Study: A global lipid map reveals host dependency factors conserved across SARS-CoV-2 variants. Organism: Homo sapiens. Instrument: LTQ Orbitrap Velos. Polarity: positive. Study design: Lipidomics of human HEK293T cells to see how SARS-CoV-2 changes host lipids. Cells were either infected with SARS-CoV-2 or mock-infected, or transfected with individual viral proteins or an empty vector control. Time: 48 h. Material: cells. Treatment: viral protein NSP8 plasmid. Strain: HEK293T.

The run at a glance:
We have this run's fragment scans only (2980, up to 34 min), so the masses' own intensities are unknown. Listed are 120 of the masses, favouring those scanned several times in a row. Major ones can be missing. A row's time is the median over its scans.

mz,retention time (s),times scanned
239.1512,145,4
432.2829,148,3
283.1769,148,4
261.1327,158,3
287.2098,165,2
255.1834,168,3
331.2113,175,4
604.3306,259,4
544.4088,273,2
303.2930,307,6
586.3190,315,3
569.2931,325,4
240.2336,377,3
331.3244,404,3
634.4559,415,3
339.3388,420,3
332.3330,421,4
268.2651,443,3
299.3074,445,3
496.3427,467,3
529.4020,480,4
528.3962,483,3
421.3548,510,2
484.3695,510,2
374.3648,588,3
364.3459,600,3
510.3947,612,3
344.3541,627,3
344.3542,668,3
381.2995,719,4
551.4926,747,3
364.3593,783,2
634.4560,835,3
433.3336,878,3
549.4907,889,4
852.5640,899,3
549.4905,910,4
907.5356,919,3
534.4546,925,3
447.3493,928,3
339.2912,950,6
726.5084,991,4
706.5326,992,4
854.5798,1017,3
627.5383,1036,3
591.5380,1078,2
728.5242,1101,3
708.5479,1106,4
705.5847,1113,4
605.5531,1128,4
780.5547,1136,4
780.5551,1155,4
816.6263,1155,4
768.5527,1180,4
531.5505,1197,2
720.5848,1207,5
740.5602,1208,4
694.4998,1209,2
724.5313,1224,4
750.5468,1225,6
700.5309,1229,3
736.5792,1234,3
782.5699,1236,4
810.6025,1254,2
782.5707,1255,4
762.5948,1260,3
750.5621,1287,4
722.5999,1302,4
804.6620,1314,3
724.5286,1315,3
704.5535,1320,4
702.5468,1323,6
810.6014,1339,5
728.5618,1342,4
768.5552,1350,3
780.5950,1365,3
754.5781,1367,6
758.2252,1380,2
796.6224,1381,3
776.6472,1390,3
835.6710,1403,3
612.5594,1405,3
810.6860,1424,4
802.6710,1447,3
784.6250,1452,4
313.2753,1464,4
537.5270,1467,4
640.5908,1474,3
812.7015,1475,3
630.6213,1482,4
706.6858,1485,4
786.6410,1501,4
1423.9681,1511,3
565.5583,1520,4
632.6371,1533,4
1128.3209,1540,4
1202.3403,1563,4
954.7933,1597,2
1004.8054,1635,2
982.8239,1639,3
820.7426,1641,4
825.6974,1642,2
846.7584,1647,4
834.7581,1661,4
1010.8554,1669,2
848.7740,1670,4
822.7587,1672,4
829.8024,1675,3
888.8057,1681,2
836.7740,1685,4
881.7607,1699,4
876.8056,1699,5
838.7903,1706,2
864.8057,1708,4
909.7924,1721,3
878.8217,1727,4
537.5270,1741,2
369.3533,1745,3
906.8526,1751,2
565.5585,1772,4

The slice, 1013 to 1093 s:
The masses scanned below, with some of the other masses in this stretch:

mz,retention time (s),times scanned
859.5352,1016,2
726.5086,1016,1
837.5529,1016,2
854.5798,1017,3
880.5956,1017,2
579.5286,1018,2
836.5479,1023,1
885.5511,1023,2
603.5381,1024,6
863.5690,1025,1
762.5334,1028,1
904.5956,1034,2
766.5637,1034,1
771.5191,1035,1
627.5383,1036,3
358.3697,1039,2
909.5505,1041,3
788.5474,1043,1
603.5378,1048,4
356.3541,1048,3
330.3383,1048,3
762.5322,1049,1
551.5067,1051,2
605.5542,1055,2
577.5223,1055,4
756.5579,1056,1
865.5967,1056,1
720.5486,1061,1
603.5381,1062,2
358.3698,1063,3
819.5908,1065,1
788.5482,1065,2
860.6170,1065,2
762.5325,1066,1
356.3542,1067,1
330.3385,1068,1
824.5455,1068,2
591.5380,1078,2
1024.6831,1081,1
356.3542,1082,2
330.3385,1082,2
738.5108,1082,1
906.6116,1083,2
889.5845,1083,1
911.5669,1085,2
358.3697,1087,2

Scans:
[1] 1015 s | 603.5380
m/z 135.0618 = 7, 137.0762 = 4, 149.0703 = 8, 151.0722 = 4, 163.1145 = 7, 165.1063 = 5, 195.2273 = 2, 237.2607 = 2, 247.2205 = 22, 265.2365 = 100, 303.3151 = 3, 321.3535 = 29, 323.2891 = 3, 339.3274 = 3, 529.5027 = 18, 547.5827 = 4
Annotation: Ion formula probably C39H71O4+. A better scan would help confirm this. Much of the strong signal is not assigned to this ion.

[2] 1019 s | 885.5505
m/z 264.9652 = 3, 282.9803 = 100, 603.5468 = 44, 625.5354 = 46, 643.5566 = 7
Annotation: Likely the lipid PI 36:2 (C45H83O13P, [M+Na]+). A better scan would help confirm this. Estimated probability 0.72.

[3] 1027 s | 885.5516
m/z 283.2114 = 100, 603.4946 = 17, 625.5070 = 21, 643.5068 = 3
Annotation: Ion formula probably C45H83NaO13P+. A better scan would help confirm this. Much of the strong signal is not assigned to this ion.

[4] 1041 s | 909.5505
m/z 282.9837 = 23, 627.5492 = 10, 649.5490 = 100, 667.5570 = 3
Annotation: A weak lead: PI 38:4, C47H83O13P, [M+Na]+. This ion alone may not settle the call. Estimated probability 0.66.

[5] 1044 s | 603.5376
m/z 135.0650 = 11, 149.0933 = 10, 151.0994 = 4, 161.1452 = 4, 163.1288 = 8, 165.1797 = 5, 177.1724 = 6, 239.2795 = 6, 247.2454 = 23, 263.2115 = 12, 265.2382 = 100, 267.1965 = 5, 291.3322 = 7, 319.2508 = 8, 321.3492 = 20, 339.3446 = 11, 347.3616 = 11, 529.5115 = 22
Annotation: Ion formula probably C39H71O4+. Much of the strong signal is not assigned to this ion.

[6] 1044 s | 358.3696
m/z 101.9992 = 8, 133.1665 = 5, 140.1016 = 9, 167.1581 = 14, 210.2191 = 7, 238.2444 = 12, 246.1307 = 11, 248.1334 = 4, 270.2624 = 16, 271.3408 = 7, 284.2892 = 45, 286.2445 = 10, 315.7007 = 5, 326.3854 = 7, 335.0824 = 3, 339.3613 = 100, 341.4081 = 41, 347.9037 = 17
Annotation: Ion formula probably C22H48NO2+.

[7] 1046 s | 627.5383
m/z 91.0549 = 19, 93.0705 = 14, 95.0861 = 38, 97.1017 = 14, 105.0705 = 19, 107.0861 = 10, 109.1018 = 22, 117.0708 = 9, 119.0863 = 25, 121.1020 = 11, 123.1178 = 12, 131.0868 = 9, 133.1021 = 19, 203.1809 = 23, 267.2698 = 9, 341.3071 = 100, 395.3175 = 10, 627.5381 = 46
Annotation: Ion formula probably C41H71O4+.

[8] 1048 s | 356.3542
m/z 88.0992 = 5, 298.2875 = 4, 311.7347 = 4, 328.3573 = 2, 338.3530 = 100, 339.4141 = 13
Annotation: Composition C22H46NO2+; not identified further. Much of the strong signal is not assigned to this ion.

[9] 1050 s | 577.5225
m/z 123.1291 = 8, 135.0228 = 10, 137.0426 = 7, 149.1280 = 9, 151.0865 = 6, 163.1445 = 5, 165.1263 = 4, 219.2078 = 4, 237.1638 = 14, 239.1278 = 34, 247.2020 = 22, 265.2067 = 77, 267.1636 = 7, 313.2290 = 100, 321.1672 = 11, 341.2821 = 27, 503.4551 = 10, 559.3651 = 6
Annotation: Composition C37H69O4+; not identified further. A better scan would help confirm this. Much of the strong signal is not assigned to this ion.

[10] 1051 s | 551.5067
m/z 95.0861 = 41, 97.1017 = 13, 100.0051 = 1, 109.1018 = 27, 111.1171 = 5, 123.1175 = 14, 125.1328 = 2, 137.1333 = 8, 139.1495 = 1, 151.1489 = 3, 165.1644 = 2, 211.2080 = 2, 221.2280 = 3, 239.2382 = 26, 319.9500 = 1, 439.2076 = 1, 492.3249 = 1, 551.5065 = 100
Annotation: Composition C35H67O4+; not identified further. Estimated probability 1.00.

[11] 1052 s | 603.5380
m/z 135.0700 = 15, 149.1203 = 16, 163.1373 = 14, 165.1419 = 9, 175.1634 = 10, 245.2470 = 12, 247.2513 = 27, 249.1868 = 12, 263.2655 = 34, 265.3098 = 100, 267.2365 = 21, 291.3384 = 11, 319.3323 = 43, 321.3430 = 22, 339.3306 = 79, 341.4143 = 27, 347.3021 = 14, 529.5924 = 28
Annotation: Ion formula probably C39H71O4+. Much of the strong signal is not assigned to this ion.

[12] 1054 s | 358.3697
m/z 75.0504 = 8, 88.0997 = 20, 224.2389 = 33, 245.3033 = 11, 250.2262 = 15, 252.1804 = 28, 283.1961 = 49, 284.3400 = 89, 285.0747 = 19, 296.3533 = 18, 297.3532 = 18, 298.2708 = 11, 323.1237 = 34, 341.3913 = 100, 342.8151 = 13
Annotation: Ion formula probably C22H48NO2+.

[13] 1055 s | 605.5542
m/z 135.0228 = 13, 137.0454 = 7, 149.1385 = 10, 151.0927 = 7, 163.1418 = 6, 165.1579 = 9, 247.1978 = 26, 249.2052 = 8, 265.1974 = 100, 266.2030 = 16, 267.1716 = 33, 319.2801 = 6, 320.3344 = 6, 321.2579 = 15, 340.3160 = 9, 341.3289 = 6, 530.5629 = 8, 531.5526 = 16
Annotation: Losses from the precursor: C2H2O3 to 531.5526. Fragment formulas: 531.5526 C37H71O+, 265.1974 C20H25+. Ion formula probably C39H73O4+.

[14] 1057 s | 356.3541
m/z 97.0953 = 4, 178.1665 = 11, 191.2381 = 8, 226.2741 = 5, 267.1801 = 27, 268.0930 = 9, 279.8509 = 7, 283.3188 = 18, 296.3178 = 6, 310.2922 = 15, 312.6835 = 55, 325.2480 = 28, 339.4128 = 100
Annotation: Composition C22H46NO2+; not identified further.

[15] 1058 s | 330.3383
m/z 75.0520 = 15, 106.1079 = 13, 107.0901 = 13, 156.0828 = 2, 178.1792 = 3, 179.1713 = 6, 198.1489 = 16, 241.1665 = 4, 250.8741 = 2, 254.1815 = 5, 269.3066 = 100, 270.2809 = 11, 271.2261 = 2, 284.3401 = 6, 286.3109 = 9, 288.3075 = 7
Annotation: Composition C20H44NO2+; not identified further.

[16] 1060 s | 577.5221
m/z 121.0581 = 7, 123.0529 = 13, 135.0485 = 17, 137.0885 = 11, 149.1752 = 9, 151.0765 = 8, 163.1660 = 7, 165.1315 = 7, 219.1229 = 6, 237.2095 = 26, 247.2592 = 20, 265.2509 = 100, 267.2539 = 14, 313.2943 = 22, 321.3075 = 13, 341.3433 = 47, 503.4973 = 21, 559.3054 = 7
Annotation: Ion formula probably C37H69O4+.

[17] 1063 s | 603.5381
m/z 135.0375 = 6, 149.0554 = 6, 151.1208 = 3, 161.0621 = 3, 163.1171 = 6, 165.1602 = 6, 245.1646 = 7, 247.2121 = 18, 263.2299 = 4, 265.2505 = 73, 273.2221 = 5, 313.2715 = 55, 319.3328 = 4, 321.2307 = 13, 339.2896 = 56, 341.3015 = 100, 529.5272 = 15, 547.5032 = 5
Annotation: Ion formula probably C39H71O4+.

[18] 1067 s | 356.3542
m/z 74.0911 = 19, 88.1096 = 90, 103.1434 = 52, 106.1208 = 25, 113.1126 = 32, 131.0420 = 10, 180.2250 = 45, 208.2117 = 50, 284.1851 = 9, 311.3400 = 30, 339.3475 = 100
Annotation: Ion formula probably C22H46NO2+.

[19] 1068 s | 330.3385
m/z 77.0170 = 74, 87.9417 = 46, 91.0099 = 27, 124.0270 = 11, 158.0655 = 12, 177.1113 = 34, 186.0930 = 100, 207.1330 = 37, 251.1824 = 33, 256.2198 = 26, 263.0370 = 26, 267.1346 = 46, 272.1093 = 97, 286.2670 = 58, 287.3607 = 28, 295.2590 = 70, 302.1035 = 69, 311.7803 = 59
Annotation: Composition C20H44NO2+; not identified further. Much of the strong signal is not assigned to this ion.

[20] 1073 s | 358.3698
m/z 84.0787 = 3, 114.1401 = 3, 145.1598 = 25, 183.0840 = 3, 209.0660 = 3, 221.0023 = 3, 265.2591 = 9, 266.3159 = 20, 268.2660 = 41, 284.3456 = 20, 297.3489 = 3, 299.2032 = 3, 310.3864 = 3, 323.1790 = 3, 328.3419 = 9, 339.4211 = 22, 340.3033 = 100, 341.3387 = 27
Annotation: Composition C22H48NO2+; not identified further.

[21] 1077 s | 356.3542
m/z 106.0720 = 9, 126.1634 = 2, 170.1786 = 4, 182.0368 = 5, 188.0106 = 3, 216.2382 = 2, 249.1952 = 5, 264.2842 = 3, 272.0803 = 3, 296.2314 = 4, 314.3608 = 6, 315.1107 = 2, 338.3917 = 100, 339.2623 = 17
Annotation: Ion formula probably C22H46NO2+. Much of the strong signal is not assigned to this ion.

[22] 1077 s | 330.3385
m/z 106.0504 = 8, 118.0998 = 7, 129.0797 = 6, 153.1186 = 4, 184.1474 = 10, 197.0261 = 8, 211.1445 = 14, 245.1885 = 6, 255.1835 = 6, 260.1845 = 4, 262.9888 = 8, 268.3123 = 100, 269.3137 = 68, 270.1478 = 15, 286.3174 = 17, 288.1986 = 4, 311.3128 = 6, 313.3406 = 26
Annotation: Ion formula probably C20H44NO2+. Much of the strong signal is not assigned to this ion.

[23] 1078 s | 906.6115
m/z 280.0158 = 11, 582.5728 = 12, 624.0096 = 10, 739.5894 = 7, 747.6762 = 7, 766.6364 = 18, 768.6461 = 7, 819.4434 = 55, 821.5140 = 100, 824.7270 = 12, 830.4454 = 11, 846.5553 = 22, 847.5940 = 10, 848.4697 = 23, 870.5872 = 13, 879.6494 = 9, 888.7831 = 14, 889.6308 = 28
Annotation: Ion formula probably C47H89NO13P+. A better scan would help confirm this.

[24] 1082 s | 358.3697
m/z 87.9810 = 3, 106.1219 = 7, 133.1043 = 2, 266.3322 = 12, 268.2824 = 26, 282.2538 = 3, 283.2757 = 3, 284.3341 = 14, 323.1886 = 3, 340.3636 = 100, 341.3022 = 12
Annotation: Ion formula probably C22H48NO2+.

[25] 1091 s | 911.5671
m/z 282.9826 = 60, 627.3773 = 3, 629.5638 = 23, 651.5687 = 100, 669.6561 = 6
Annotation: A weak lead: PI 38:3, C47H85O13P, [M+Na]+. Estimated probability 0.65.

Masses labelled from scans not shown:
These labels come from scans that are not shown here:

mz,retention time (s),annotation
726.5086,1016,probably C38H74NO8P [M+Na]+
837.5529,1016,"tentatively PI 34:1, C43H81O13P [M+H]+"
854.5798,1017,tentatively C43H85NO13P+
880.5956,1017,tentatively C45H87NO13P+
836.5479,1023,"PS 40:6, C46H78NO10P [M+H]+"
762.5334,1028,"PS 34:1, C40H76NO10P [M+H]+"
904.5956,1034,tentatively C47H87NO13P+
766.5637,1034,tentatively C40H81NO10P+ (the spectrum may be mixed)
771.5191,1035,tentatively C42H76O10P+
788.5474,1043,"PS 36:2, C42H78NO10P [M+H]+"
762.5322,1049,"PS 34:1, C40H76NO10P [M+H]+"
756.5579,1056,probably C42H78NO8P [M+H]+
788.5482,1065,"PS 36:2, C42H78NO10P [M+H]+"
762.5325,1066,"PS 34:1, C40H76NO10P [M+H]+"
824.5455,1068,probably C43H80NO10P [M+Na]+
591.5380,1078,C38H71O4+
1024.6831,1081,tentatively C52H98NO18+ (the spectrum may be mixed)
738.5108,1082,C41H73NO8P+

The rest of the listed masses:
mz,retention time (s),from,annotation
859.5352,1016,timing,probably [M+Na]+ of the molecule that gives 837.5529 (tentatively PI 34:1)
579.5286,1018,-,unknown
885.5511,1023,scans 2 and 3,"likely PI 36:2, C45H83O13P [M+Na]+"
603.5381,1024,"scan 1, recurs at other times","tentatively C39H71O4+ (the spectrum may be mixed) (perhaps background, or a peak's tail)"
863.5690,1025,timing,probably [M+H]+ of the molecule that gives 885.5511 (likely PI 36:2)
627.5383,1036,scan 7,tentatively C41H71O4+
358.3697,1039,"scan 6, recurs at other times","tentatively C22H48NO2+ (perhaps background, or a peak's tail)"
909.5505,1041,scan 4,"tentatively PI 38:4, C47H83O13P [M+Na]+"
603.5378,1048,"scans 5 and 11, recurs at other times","tentatively C39H71O4+ (the spectrum may be mixed) (perhaps background, or a peak's tail)"
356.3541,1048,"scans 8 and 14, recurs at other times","probably C22H46NO2+ (the spectrum may be mixed) (perhaps background, or a peak's tail)"
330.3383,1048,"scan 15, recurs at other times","probably C20H44NO2+ (perhaps background, or a peak's tail)"
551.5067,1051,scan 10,C35H67O4+
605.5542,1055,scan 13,tentatively C39H73O4+
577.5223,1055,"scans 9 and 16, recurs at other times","probably C37H69O4+ (the spectrum may be mixed) (perhaps background, or a peak's tail)"
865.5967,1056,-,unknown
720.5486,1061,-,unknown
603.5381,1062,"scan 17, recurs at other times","tentatively C39H71O4+ (perhaps background, or a peak's tail)"
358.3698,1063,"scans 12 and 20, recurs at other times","tentatively C22H48NO2+ (perhaps background, or a peak's tail)"
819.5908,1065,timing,probably [M+NH4]+ of the molecule that gives 824.5455 (C43H80NO10P)
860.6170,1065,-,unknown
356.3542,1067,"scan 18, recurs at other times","tentatively C22H46NO2+ (perhaps background, or a peak's tail)"
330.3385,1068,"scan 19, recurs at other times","probably C20H44NO2+ (the spectrum may be mixed) (perhaps background, or a peak's tail)"
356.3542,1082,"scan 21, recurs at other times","tentatively C22H46NO2+ (the spectrum may be mixed) (perhaps background, or a peak's tail)"
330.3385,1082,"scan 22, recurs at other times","tentatively C20H44NO2+ (the spectrum may be mixed) (perhaps background, or a peak's tail)"
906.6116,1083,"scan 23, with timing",probably [M+NH4]+ of the molecule that gives 911.5669 (tentatively PI 38:3)
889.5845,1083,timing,probably [M+H]+ of the molecule that gives 911.5669 (tentatively PI 38:3)
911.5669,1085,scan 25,"tentatively PI 38:3, C47H85O13P [M+Na]+"
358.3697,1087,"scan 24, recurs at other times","tentatively C22H48NO2+ (perhaps background, or a peak's tail)"

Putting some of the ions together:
- At 1016 s, 2 masses probably come from one molecule, tentatively PI 34:1 (C43H81O13P): 837.5529 [M+H]+ and 859.5352 [M+Na]+.
- At 1023 s, 2 masses probably come from one molecule, likely PI 36:2 (C45H83O13P): 885.5511 [M+Na]+ and 863.5690 [M+H]+.
- At 1068 s, 2 masses probably come from one molecule, C43H80NO10P: 824.5455 [M+Na]+ and 819.5908 [M+NH4]+.
- At 1085 s, 3 masses probably come from one molecule, tentatively PI 38:3 (C47H85O13P): 911.5669 [M+Na]+, 889.5845 [M+H]+ and 906.6116 [M+NH4]+.